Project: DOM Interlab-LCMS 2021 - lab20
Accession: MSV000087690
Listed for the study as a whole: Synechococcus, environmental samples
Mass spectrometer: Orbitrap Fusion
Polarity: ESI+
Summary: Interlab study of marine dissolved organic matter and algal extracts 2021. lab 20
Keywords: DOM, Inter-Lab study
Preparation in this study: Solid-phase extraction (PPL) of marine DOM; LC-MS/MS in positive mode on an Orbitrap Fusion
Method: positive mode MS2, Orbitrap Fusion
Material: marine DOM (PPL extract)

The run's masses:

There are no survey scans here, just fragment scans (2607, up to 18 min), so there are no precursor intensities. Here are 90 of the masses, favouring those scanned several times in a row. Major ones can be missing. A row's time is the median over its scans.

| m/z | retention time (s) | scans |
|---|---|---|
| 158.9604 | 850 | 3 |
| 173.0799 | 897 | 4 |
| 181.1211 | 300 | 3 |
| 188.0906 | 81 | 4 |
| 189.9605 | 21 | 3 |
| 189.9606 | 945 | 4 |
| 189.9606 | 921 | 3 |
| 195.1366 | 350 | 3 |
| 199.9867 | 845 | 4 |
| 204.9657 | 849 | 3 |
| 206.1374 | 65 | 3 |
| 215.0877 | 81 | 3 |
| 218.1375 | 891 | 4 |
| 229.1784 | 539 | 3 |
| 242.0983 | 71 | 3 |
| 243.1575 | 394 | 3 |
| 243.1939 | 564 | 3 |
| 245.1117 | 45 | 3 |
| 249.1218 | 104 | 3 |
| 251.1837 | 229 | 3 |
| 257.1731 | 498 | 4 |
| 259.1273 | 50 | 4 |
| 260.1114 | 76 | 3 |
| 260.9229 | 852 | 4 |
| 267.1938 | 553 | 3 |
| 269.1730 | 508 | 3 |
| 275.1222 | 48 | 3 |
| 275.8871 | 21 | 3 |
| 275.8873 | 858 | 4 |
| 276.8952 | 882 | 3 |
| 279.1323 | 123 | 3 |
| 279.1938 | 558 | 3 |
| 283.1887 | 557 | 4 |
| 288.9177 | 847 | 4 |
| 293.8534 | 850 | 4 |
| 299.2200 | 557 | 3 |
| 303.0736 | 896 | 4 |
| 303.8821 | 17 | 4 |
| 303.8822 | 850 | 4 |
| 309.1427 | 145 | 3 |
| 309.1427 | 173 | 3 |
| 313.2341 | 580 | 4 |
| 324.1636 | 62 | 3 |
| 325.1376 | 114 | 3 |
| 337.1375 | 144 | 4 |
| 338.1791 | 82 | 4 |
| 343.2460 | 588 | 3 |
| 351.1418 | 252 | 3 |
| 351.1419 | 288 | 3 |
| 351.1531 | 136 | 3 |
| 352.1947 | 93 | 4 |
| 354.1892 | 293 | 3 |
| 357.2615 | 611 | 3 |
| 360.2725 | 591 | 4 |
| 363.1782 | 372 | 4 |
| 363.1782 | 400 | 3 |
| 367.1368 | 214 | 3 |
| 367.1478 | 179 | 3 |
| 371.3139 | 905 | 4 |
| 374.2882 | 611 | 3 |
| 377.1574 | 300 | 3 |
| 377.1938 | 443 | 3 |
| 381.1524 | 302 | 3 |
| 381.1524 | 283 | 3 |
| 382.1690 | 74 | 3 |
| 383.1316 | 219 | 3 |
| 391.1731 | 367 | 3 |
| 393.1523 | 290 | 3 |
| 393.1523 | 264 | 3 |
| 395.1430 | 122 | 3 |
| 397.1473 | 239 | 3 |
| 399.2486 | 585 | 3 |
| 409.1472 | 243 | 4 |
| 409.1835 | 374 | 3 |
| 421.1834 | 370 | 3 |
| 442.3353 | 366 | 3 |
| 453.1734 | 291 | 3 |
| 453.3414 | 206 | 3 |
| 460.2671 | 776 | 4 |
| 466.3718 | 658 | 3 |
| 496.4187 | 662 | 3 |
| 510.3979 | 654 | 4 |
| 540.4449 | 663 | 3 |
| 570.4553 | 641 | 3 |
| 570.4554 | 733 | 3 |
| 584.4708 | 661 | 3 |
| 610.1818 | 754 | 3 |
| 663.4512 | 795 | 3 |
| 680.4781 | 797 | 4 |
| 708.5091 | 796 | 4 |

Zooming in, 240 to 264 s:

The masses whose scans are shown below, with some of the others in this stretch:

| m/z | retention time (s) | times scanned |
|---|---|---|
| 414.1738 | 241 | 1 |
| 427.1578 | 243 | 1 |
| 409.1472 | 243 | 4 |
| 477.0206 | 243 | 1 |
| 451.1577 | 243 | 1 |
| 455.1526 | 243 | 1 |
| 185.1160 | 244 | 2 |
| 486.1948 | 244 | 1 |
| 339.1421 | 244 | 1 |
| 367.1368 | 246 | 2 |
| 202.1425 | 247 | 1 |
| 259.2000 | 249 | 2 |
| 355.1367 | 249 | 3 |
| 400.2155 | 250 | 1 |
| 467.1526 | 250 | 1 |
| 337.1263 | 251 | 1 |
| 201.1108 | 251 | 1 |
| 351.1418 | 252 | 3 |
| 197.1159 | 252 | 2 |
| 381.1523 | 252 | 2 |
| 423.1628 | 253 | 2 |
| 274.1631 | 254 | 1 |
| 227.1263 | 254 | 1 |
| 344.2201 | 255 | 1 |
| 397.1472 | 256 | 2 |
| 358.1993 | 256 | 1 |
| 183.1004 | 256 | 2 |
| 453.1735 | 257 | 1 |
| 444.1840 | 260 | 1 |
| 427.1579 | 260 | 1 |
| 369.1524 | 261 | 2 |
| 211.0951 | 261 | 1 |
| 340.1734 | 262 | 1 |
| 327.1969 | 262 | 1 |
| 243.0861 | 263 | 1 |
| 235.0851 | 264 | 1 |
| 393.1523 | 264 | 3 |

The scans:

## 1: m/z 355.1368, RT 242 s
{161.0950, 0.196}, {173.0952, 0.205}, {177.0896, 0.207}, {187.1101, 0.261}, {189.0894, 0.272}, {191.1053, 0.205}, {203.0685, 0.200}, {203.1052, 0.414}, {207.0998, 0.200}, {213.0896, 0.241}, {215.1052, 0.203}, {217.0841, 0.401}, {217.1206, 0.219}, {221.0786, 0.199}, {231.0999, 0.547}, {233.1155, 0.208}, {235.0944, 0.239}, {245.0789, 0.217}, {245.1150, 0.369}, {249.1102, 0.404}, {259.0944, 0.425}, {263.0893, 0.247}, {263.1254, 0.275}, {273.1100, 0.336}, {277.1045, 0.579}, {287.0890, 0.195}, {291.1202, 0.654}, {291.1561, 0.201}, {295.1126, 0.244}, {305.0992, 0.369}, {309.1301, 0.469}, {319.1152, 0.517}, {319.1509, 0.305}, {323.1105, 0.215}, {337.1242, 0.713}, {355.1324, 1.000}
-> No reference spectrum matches. No formula scored well. Precursor loses CH4O to 323.1105, 2 H2O to 319.1152, CH2O2 to 309.1301, CH2O2 + H2O to 291.1202.

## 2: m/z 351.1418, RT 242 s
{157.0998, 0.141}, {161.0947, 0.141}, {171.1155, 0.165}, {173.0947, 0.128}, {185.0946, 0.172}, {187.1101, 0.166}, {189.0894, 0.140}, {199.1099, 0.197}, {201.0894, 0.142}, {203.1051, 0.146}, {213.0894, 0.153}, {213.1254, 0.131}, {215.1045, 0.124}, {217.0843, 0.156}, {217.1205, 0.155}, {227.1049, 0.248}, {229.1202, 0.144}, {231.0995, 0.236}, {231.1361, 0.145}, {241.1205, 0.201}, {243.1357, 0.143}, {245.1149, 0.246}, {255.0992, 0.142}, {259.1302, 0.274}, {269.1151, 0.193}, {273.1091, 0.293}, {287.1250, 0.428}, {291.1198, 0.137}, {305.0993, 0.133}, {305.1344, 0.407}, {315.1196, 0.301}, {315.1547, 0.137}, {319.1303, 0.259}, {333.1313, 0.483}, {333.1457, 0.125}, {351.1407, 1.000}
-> C18H23O7+; most likely C18H22O7 as [M+H]+. No structure assigned.
Assigned peaks: m/z 351.1407 C18H23O7+ (precursor) | m/z 333.1313 C18H21O6+ loss of H2O | m/z 315.1196 C18H19O5+ loss of 2 H2O | m/z 305.0993 C16H17O6+ loss of C2H6O | m/z 291.1198 C16H19O5+ loss of C2H4O2 | m/z 287.1250 C17H19O4+ loss of CH2O2 + H2O | m/z 273.1091 C16H17O4+ loss of C2H6O3 | m/z 269.1151 C17H17O3+ | m/z 259.1302 C16H19O3+ loss of C2H4O4 | m/z 255.0992 C16H15O3+ | m/z 245.1149 C15H17O3+ loss of C3H6O4 | m/z 243.1357 C16H19O2+ loss of C2H4O5 | m/z 241.1205 C16H17O2+ loss of C2H6O5 | m/z 231.1361 C15H19O2+ loss of C3H4O5 | m/z 231.0995 C14H15O3+ loss of C4H8O4 | m/z 229.1202 C15H17O2+ loss of C3H6O5 | m/z 227.1049 C15H15O2+ loss of C3H8O5 | m/z 217.1205 C14H17O2+ loss of C4H6O5 | m/z 217.0843 C13H13O3+ loss of C5H10O4 | m/z 215.1045 C14H15O2+ loss of C4H8O5 | m/z 213.1254 C15H17O+ loss of C3H6O6 | m/z 213.0894 C14H13O2+ loss of C4H10O5 | m/z 203.1051 C13H15O2+ loss of C5H8O5 | m/z 201.0894 C13H13O2+ loss of C5H10O5 | m/z 199.1099 C14H15O+ loss of C4H8O6 | m/z 189.0894 C12H13O2+ loss of C6H10O5 | m/z 187.1101 C13H15O+ loss of C5H8O6 | m/z 185.0946 C13H13O+ loss of C5H10O6 | m/z 173.0947 C12H13O+ loss of C6H10O6 | m/z 171.1155 C13H15+ loss of C5H8O7 | m/z 161.0947 C11H13O+ loss of C7H10O6 | m/z 157.0998 C12H13+ loss of C6H10O7

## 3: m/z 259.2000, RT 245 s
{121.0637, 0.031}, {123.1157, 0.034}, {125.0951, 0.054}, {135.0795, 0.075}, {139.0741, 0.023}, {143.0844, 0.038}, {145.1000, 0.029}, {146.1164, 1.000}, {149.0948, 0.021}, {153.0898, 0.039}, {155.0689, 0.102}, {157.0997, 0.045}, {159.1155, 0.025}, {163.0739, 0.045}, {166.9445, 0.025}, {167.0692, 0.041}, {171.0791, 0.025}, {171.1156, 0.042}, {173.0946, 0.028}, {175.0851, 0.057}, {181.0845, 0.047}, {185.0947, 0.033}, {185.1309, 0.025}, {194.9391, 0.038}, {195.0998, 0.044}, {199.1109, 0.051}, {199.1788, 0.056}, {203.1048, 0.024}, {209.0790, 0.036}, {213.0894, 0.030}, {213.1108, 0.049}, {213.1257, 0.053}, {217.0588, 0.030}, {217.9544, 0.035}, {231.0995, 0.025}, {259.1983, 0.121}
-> C13H27N2O3+; most likely C13H26N2O3 as [M+H]+. No structure assigned. Likely class: Carboxylic acids and derivatives.
Assigned peaks: m/z 259.1983 C13H27N2O3+ (precursor) | m/z 199.1788 C11H23N2O+ loss of C2H4O2 | m/z 146.1164 C7H16NO2+ loss of C6H11NO | m/z 135.0795 C9H11O+ | m/z 125.0951 C8H13O+ loss of C5H14N2O2

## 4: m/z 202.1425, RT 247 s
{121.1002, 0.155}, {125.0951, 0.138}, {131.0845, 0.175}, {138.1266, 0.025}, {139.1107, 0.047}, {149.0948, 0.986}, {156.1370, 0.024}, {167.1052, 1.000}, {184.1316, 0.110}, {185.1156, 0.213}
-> C10H20NO3+; most likely C10H16O3 as [M+NH4]+. No structure assigned. Likely class: Lactones.
Assigned peaks: m/z 185.1156 C10H17O3+ loss of NH3 | m/z 184.1316 C10H18NO2+ loss of H2O | m/z 167.1052 C10H15O2+ loss of H2O + NH3 | m/z 149.0948 C10H13O+ loss of 2 H2O + NH3 | m/z 139.1107 C9H15O+ loss of CH5NO2 | m/z 131.0845 C10H11+ | m/z 125.0951 C8H13O+ loss of C2H7NO2 | m/z 121.1002 C9H13+
Candidates for C10H16O3 [M+NH4]+, with the chance of each: CC(=O)CCCCC1CCC(=O)O1 (in silico) 17% | CC(=O)CCC1CC(=O)OC1(C)C 3% | 6,6-dimethyl-5-(2-oxopropyl)oxan-2-one, CC(=O)CC1CCC(=O)OC1(C)C 3% | none of these 77%

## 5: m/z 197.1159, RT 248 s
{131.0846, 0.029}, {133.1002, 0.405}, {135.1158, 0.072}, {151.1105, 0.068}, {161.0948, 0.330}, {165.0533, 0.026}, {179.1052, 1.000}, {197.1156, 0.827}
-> [M+H]+ of C11H16O3. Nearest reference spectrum Loliolide, CC1(C)CC(O)CC2(C)OC(=O)C=C12; the fit is partial, so an isomer is as likely.
Assigned peaks: m/z 197.1156 C11H17O3+ (precursor) | m/z 179.1052 C11H15O2+ loss of H2O | m/z 161.0948 C11H13O+ loss of 2 H2O | m/z 151.1105 C10H15O+ loss of CH2O2 | m/z 135.1158 C10H15+ loss of CH2O3 | m/z 133.1002 C10H13+ loss of CH2O2 + H2O | m/z 131.0846 C10H11+

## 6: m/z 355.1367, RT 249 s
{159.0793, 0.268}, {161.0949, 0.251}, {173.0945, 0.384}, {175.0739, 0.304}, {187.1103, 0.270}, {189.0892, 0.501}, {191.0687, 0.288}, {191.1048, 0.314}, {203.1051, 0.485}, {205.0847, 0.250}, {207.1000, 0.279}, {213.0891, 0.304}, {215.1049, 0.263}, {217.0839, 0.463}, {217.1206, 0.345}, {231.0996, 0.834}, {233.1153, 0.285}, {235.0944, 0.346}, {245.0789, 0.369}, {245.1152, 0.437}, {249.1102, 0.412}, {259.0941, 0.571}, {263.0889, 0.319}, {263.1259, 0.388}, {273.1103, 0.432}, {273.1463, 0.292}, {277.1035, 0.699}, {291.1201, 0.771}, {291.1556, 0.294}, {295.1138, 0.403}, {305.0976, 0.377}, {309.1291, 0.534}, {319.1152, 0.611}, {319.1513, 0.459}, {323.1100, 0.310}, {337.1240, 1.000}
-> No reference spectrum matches. No formula scored well. Precursor loses CH4O to 323.1100, 2 H2O to 319.1152, CH2O2 + H2O to 291.1201, C6H12O6 to 175.0739.

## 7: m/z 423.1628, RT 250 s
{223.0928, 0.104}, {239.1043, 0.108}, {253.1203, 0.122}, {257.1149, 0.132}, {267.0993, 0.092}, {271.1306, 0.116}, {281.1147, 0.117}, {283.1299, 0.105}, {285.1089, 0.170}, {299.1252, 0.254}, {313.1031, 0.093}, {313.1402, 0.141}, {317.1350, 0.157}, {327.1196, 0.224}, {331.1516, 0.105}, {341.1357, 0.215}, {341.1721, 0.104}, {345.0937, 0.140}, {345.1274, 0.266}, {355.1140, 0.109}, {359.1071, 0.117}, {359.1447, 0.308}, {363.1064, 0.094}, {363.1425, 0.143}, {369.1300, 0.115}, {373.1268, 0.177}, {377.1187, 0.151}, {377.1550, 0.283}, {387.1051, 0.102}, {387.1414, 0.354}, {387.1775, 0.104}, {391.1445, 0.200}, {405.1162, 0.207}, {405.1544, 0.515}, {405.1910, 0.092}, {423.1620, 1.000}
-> C21H27O9+; most likely C21H26O9 as [M+H]+. No structure assigned.

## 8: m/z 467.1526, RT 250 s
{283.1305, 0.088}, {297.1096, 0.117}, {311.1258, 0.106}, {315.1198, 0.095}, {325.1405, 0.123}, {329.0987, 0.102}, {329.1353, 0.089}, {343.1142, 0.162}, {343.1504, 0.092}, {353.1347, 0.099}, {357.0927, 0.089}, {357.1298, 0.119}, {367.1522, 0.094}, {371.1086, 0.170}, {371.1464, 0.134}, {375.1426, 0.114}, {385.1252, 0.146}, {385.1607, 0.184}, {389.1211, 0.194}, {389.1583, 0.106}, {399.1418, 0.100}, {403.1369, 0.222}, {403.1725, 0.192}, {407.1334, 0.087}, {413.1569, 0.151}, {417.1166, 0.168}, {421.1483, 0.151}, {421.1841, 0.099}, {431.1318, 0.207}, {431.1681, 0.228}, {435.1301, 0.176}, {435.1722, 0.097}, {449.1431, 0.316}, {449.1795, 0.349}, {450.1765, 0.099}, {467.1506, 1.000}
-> C22H27O11+; most likely C22H26O11 as [M+H]+. No structure assigned.

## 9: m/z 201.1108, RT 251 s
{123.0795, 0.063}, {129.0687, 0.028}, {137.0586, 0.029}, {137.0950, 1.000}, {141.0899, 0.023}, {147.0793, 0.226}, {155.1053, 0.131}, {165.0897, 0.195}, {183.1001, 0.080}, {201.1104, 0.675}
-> The ion is C10H17O4+.
Assigned peaks: m/z 201.1104 C10H17O4+ (precursor) | m/z 183.1001 C10H15O3+ loss of H2O | m/z 165.0897 C10H13O2+ loss of 2 H2O | m/z 155.1053 C9H15O2+ loss of CH2O2 | m/z 147.0793 C10H11O+ loss of 3 H2O | m/z 137.0950 C9H13O+ loss of CH2O2 + H2O | m/z 123.0795 C8H11O+ loss of C2H6O3

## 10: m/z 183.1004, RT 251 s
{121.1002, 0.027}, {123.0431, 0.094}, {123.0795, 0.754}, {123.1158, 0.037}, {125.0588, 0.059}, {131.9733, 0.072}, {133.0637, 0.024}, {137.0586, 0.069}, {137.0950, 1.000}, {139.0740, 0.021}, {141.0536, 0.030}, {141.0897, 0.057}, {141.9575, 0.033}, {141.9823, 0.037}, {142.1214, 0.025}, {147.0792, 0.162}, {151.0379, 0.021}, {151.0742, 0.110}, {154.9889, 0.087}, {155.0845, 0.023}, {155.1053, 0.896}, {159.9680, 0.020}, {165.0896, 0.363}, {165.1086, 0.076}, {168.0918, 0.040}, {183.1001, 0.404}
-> The ion is C10H15O3+.
Assigned peaks: m/z 183.1001 C10H15O3+ (precursor) | m/z 165.0896 C10H13O2+ loss of H2O | m/z 155.1053 C9H15O2+ loss of CO | m/z 151.0742 C9H11O2+ loss of CH4O | m/z 147.0792 C10H11O+ loss of 2 H2O | m/z 141.0897 C8H13O2+ loss of C2H2O | m/z 137.0950 C9H13O+ loss of CH2O2 | m/z 137.0586 C8H9O2+ loss of C2H6O | m/z 125.0588 C7H9O2+ loss of C3H6O | m/z 123.0795 C8H11O+ loss of C2H4O2 | m/z 123.0431 C7H7O2+ loss of C3H8O

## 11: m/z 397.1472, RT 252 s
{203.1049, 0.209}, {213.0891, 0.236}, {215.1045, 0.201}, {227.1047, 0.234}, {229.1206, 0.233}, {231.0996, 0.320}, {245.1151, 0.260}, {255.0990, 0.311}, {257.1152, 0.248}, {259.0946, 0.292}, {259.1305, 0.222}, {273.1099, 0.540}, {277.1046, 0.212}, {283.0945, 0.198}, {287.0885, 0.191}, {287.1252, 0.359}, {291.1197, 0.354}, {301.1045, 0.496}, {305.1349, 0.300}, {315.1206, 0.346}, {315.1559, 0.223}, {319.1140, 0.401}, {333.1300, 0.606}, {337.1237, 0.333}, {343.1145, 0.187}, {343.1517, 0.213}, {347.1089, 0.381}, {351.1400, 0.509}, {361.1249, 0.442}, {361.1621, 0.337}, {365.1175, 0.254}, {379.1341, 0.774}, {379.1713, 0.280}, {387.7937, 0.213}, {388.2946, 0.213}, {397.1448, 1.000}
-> C19H25O9+; most likely C19H24O9 as [M+H]+. No structure assigned.
Assigned peaks: m/z 397.1448 C19H25O9+ (precursor) | m/z 361.1249 C19H21O7+ loss of 2 H2O | m/z 351.1400 C18H23O7+ loss of CH2O2 | m/z 347.1089 C18H19O7+ | m/z 343.1145 C19H19O6+ loss of 3 H2O | m/z 333.1300 C18H21O6+ loss of CH2O2 + H2O | m/z 315.1206 C18H19O5+ | m/z 301.1045 C17H17O5+ | m/z 291.1197 C16H19O5+ loss of C3H6O4 | m/z 287.1252 C17H19O4+ loss of C2H6O5 | m/z 287.0885 C16H15O5+ | m/z 283.0945 C17H15O4+ | m/z 277.1046 C15H17O5+ loss of C4H8O4 | m/z 273.1099 C16H17O4+ loss of C3H8O5 | m/z 259.1305 C16H19O3+ loss of C3H6O6 | m/z 259.0946 C15H15O4+ loss of C4H10O5 | m/z 257.1152 C16H17O3+ loss of C3H8O6 | m/z 255.0990 C16H15O3+ | m/z 245.1151 C15H17O3+ loss of C4H8O6 | m/z 231.0996 C14H15O3+ loss of C5H10O6 | m/z 229.1206 C15H17O2+ loss of C4H8O7 | m/z 227.1047 C15H15O2+ loss of C4H10O7 | m/z 215.1045 C14H15O2+ loss of C5H10O7 | m/z 213.0891 C14H13O2+ loss of C5H12O7 | m/z 203.1049 C13H15O2+ loss of C6H10O7

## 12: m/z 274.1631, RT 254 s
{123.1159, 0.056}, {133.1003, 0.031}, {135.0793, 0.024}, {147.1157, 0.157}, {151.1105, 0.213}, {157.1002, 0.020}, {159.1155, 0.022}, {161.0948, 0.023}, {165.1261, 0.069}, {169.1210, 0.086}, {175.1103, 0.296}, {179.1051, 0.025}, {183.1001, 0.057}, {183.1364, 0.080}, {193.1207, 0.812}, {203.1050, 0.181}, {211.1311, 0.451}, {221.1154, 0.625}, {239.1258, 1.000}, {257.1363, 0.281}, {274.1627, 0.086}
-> The ion is C13H24NO5+.
Assigned peaks: m/z 274.1627 C13H24NO5+ (precursor) | m/z 257.1363 C13H21O5+ loss of NH3 | m/z 239.1258 C13H19O4+ loss of H2O + NH3 | m/z 221.1154 C13H17O3+ loss of 2 H2O + NH3 | m/z 211.1311 C12H19O3+ loss of CH5NO2 | m/z 203.1050 C13H15O2+ | m/z 193.1207 C12H17O2+ | m/z 183.1364 C11H19O2+ loss of C2H5NO3 | m/z 183.1001 C10H15O3+ loss of C3H9NO2 | m/z 175.1103 C12H15O+ | m/z 169.1210 C10H17O2+ loss of C3H7NO3 | m/z 165.1261 C11H17O+ loss of C2H7NO4 | m/z 151.1105 C10H15O+ loss of C3H9NO4 | m/z 147.1157 C11H15+ | m/z 123.1159 C9H15+ loss of C4H9NO5

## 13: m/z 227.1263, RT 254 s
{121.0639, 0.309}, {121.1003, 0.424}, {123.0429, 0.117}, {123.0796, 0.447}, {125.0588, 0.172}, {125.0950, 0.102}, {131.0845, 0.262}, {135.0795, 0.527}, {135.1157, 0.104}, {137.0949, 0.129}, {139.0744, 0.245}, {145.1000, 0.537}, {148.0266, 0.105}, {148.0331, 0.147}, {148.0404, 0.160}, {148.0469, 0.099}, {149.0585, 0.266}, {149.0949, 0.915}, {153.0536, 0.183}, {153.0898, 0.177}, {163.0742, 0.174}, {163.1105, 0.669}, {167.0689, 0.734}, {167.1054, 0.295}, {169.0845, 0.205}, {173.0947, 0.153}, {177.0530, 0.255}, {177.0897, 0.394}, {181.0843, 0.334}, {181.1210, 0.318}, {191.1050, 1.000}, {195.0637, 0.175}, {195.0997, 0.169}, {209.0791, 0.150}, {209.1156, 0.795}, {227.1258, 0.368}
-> The ion is C12H19O4+.
Assigned peaks: m/z 227.1258 C12H19O4+ (precursor) | m/z 209.1156 C12H17O3+ loss of H2O | m/z 195.0997 C11H15O3+ loss of CH4O | m/z 191.1050 C12H15O2+ loss of 2 H2O | m/z 181.1210 C11H17O2+ loss of CH2O2 | m/z 181.0843 C10H13O3+ loss of C2H6O | m/z 177.0897 C11H13O2+ | m/z 173.0947 C12H13O+ loss of 3 H2O | m/z 169.0845 C9H13O3+ loss of C3H6O | m/z 167.1054 C10H15O2+ loss of C2H4O2 | m/z 167.0689 C9H11O3+ loss of C3H8O | m/z 163.1105 C11H15O+ loss of CH2O2 + H2O | m/z 163.0742 C10H11O2+ | m/z 153.0898 C9H13O2+ loss of C3H6O2 | m/z 153.0536 C8H9O3+ loss of C4H10O | m/z 149.0949 C10H13O+ loss of C2H6O3 | m/z 149.0585 C9H9O2+ | m/z 145.1000 C11H13+ | m/z 139.0744 C8H11O2+ loss of C4H8O2 | m/z 137.0949 C9H13O+ loss of C3H6O3 | m/z 135.1157 C10H15+ loss of C2H4O4 | m/z 135.0795 C9H11O+ loss of C3H8O3 | m/z 131.0845 C10H11+ | m/z 125.0950 C8H13O+ loss of C4H6O3 | m/z 125.0588 C7H9O2+ loss of C5H10O2 | m/z 123.0796 C8H11O+ loss of C4H8O3 | m/z 123.0429 C7H7O2+ loss of C5H12O2 | m/z 121.1003 C9H13+ loss of C3H6O4 | m/z 121.0639 C8H9O+ loss of C4H10O3

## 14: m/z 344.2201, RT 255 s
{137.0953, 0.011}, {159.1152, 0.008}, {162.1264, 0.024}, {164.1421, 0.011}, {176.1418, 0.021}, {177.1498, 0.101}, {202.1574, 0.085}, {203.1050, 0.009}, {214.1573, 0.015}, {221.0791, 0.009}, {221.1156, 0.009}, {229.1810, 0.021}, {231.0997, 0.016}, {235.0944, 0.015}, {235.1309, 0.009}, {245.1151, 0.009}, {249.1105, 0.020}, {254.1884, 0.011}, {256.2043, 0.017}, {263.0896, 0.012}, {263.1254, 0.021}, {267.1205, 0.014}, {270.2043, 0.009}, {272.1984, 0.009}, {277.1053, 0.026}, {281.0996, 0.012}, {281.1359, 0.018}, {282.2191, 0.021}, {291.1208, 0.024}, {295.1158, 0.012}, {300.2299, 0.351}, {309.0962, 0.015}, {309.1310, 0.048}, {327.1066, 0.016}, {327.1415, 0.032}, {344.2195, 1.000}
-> The ion is C21H30NO3+.
Assigned peaks: m/z 344.2195 C21H30NO3+ (precursor) | m/z 300.2299 C20H30NO+ loss of CO2 | m/z 282.2191 C20H28N+ loss of CH2O3 | m/z 256.2043 C18H26N+ loss of C3H4O3 | m/z 231.0997 C14H15O3+ loss of C7H15N | m/z 214.1573 C15H20N+ loss of C6H10O3 | m/z 202.1574 C14H20N+ loss of C7H10O3 | m/z 177.1498 C12H19N+• | m/z 176.1418 C12H18N+ loss of C9H12O3 | m/z 162.1264 C11H16N+ loss of C10H14O3

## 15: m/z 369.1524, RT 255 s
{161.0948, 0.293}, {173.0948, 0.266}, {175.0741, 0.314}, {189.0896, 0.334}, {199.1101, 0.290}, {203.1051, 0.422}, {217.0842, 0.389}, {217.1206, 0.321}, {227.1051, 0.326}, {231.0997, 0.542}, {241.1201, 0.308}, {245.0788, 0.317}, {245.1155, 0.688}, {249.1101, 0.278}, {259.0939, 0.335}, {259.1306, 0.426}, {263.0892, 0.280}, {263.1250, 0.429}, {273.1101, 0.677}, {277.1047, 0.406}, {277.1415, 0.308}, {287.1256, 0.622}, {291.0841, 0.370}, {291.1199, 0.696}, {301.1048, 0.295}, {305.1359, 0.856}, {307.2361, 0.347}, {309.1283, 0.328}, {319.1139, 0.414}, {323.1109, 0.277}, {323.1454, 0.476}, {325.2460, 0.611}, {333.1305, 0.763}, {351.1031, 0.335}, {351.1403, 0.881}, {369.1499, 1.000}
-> C18H25O8+; most likely C18H24O8 as [M+H]+. No structure assigned.
Assigned peaks: m/z 369.1499 C18H25O8+ (precursor) | m/z 351.1403 C18H23O7+ loss of H2O | m/z 333.1305 C18H21O6+ loss of 2 H2O | m/z 323.1454 C17H23O6+ loss of CH2O2 | m/z 323.1109 C16H19O7+ loss of C2H6O | m/z 305.1359 C17H21O5+ loss of CH2O2 + H2O | m/z 301.1048 C17H17O5+ | m/z 291.1199 C16H19O5+ loss of C2H6O3 | m/z 291.0841 C15H15O6+ | m/z 287.1256 C17H19O4+ | m/z 277.1415 C16H21O4+ loss of C2H4O4 | m/z 277.1047 C15H17O5+ loss of C3H8O3 | m/z 273.1101 C16H17O4+ | m/z 263.1250 C15H19O4+ loss of C3H6O4 | m/z 263.0892 C14H15O5+ loss of C4H10O3 | m/z 259.1306 C16H19O3+ loss of C2H6O5 | m/z 259.0939 C15H15O4+ | m/z 249.1101 C14H17O4+ loss of C4H8O4 | m/z 245.1155 C15H17O3+ loss of C3H8O5 | m/z 241.1201 C16H17O2+ | m/z 231.0997 C14H15O3+ loss of C4H10O5 | m/z 227.1051 C15H15O2+ | m/z 217.1206 C14H17O2+ loss of C4H8O6 | m/z 217.0842 C13H13O3+ loss of C5H12O5 | m/z 203.1051 C13H15O2+ loss of C5H10O6 | m/z 199.1101 C14H15O+ loss of C4H10O7 | m/z 189.0896 C12H13O2+ loss of C6H12O6 | m/z 175.0741 C11H11O2+ loss of C7H14O6 | m/z 173.0948 C12H13O+ loss of C6H12O7 | m/z 161.0948 C11H13O+

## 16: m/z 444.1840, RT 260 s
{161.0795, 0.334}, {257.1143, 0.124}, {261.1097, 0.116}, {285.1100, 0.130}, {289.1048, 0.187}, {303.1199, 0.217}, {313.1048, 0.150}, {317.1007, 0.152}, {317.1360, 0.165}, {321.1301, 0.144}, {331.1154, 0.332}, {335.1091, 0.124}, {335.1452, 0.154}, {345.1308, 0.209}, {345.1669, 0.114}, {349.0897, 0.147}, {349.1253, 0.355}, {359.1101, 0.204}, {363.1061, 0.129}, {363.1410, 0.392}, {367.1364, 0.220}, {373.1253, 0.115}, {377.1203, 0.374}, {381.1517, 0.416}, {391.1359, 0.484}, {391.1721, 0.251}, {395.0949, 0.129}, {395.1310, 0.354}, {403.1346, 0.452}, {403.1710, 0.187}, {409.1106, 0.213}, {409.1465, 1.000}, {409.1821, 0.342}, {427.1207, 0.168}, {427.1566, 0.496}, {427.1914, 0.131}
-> C20H30NO10+; most likely C20H26O10 as [M+NH4]+. No structure assigned.
Assigned peaks: m/z 427.1566 C20H27O10+ loss of NH3 | m/z 409.1465 C20H25O9+ loss of H2O + NH3 | m/z 395.1310 C19H23O9+ | m/z 391.1359 C20H23O8+ loss of 2 H2O + NH3 | m/z 381.1517 C19H25O8+ loss of CH5NO2 | m/z 377.1203 C19H21O8+ | m/z 373.1253 C20H21O7+ | m/z 367.1364 C18H23O8+ loss of C2H7NO2 | m/z 363.1410 C19H23O7+ | m/z 359.1101 C19H19O7+ | m/z 349.1253 C18H21O7+ | m/z 349.0897 C17H17O8+ | m/z 345.1308 C19H21O6+ | m/z 335.1452 C18H23O6+ loss of C2H7NO4 | m/z 335.1091 C17H19O7+ | m/z 331.1154 C18H19O6+ | m/z 321.1301 C17H21O6+ loss of C3H9NO4 | m/z 317.1360 C18H21O5+ | m/z 313.1048 C18H17O5+ | m/z 303.1199 C17H19O5+ | m/z 285.1100 C17H17O4+ | m/z 261.1097 C15H17O4+ loss of C5H13NO6 | m/z 161.0795 C7H13O4+

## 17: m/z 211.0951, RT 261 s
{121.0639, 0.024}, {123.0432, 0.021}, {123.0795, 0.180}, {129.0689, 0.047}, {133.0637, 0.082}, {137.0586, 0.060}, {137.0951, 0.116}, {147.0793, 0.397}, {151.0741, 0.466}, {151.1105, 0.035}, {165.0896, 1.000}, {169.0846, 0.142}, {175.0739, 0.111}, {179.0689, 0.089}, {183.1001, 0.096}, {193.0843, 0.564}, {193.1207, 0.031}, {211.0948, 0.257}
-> C11H15O4+; most likely C11H14O4 as [M+H]+. No structure assigned.
Assigned peaks: m/z 211.0948 C11H15O4+ (precursor) | m/z 193.0843 C11H13O3+ loss of H2O | m/z 183.1001 C10H15O3+ loss of CO | m/z 179.0689 C10H11O3+ loss of CH4O | m/z 175.0739 C11H11O2+ loss of 2 H2O | m/z 169.0846 C9H13O3+ loss of C2H2O | m/z 165.0896 C10H13O2+ loss of CH2O2 | m/z 151.0741 C9H11O2+ loss of C2H4O2 | m/z 147.0793 C10H11O+ loss of CH2O2 + H2O | m/z 137.0951 C9H13O+ loss of C2H2O3 | m/z 137.0586 C8H9O2+ loss of C3H6O2 | m/z 133.0637 C9H9O+ loss of C2H6O3 | m/z 129.0689 C10H9+ | m/z 123.0795 C8H11O+ loss of C3H4O3

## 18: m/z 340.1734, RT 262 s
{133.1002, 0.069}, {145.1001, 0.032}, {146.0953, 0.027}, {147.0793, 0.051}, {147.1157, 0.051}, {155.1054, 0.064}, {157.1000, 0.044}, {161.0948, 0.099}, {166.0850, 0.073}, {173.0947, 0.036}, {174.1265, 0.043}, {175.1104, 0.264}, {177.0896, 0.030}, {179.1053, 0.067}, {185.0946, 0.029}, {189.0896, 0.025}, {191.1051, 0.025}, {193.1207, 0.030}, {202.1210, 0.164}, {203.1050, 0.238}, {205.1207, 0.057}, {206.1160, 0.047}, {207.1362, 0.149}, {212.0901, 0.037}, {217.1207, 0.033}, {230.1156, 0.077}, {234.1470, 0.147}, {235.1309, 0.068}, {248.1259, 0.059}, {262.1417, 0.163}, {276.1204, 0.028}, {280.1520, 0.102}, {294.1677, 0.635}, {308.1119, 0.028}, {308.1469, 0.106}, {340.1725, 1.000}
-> C17H26NO6+; most likely C17H25NO6 as [M+H]+. No structure assigned.
Assigned peaks: m/z 340.1725 C17H26NO6+ (precursor) | m/z 308.1469 C16H22NO5+ loss of CH4O | m/z 294.1677 C16H24NO4+ loss of CH2O2 | m/z 280.1520 C15H22NO4+ loss of C2H4O2 | m/z 276.1204 C15H18NO4+ | m/z 262.1417 C15H20NO3+ loss of C2H6O3 | m/z 248.1259 C14H18NO3+ loss of C3H8O3 | m/z 235.1309 C14H19O3+ loss of C3H7NO3 | m/z 234.1470 C14H20NO2+ loss of C3H6O4 | m/z 230.1156 C14H16NO2+ | m/z 217.1207 C14H17O2+ loss of C3H9NO4 | m/z 212.0901 C10H14NO4+ loss of C7H12O2 | m/z 207.1362 C13H19O2+ loss of C4H7NO4 | m/z 206.1160 C12H16NO2+ loss of C5H10O4 | m/z 205.1207 C13H17O2+ loss of C4H9NO4 | m/z 203.1050 C13H15O2+ loss of C4H11NO4 | m/z 202.1210 C13H16NO+ loss of C4H10O5 | m/z 193.1207 C12H17O2+ loss of C5H9NO4 | m/z 191.1051 C12H15O2+ loss of C5H11NO4 | m/z 185.0946 C13H13O+ | m/z 179.1053 C11H15O2+ loss of C6H11NO4 | m/z 177.0896 C11H13O2+ loss of C6H13NO4 | m/z 175.1104 C12H15O+ loss of C5H11NO5 | m/z 174.1265 C12H16N+ loss of C5H10O6 | m/z 173.0947 C12H13O+ loss of C5H13NO5 | m/z 166.0850 C9H12NO2+ loss of C8H14O4 | m/z 161.0948 C11H13O+ loss of C6H13NO5 | m/z 157.1000 C12H13+ loss of C5H13NO6 | m/z 155.1054 C9H15O2+ loss of C8H11NO4 | m/z 147.1157 C11H15+ loss of C6H11NO6 | m/z 147.0793 C10H11O+ loss of C7H15NO5 | m/z 146.0953 C10H12N+ loss of C7H14O6 | m/z 145.1001 C11H13+ loss of C6H13NO6 | m/z 133.1002 C10H13+

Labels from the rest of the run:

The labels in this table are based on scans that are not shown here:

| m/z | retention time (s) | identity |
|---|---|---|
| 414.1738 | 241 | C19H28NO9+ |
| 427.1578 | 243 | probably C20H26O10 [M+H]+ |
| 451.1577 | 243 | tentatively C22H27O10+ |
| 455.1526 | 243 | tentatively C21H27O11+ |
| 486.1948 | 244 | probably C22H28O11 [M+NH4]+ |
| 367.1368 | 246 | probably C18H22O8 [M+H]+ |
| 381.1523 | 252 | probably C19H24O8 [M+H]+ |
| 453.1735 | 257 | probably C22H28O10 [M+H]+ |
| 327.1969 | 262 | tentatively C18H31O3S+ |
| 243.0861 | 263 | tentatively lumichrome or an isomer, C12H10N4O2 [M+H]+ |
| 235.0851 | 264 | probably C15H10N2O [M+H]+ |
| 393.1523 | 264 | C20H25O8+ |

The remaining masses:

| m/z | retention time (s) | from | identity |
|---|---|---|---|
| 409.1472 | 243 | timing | probably [M+H-H2O]+ of the molecule that gives 427.1578 (C20H26O10) |
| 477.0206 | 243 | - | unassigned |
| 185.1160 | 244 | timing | probably [M+H]+ of the molecule that gives 202.1425 (C10H16O3) |
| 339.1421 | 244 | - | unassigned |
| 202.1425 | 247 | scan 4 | probably C10H16O3 [M+NH4]+ |
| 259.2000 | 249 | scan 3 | probably C13H26N2O3 [M+H]+ |
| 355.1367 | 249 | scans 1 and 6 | unassigned |
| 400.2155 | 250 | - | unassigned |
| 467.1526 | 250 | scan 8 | probably C22H26O11 [M+H]+ |
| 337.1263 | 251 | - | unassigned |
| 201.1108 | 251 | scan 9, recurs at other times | C10H17O4+ (perhaps background, or a peak's tail) |
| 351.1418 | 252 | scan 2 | probably C18H22O7 [M+H]+ |
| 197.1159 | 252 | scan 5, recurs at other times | tentatively Loliolide or an isomer, C11H16O3 [M+H]+ (perhaps background, or a peak's tail) |
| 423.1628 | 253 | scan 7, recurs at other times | probably C21H26O9 [M+H]+ (perhaps background, or a peak's tail) |
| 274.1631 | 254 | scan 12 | C13H24NO5+ |
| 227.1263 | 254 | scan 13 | C12H19O4+ |
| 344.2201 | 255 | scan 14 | C21H30NO3+ |
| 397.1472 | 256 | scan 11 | probably C19H24O9 [M+H]+ |
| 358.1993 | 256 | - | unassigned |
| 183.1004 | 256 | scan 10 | C10H15O3+ |
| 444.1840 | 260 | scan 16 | probably C20H26O10 [M+NH4]+ |
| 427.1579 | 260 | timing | probably [M+H]+ of the molecule that gives 444.1840 (C20H26O10) |
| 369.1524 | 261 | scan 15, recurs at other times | probably C18H24O8 [M+H]+ (perhaps background, or a peak's tail) |
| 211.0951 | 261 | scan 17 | probably C11H14O4 [M+H]+ |
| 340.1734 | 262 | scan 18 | probably C17H25NO6 [M+H]+ |

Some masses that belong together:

- At 243 s, 2 masses probably come from one molecule, C20H26O10: 427.1578 [M+H]+ and 409.1472 [M+H-H2O]+.
- At 247 s, 2 masses probably come from one molecule, C10H16O3: 202.1425 [M+NH4]+ and 185.1160 [M+H]+.
- At 260 s, 2 masses probably come from one molecule, C20H26O10: 444.1840 [M+NH4]+ and 427.1579 [M+H]+.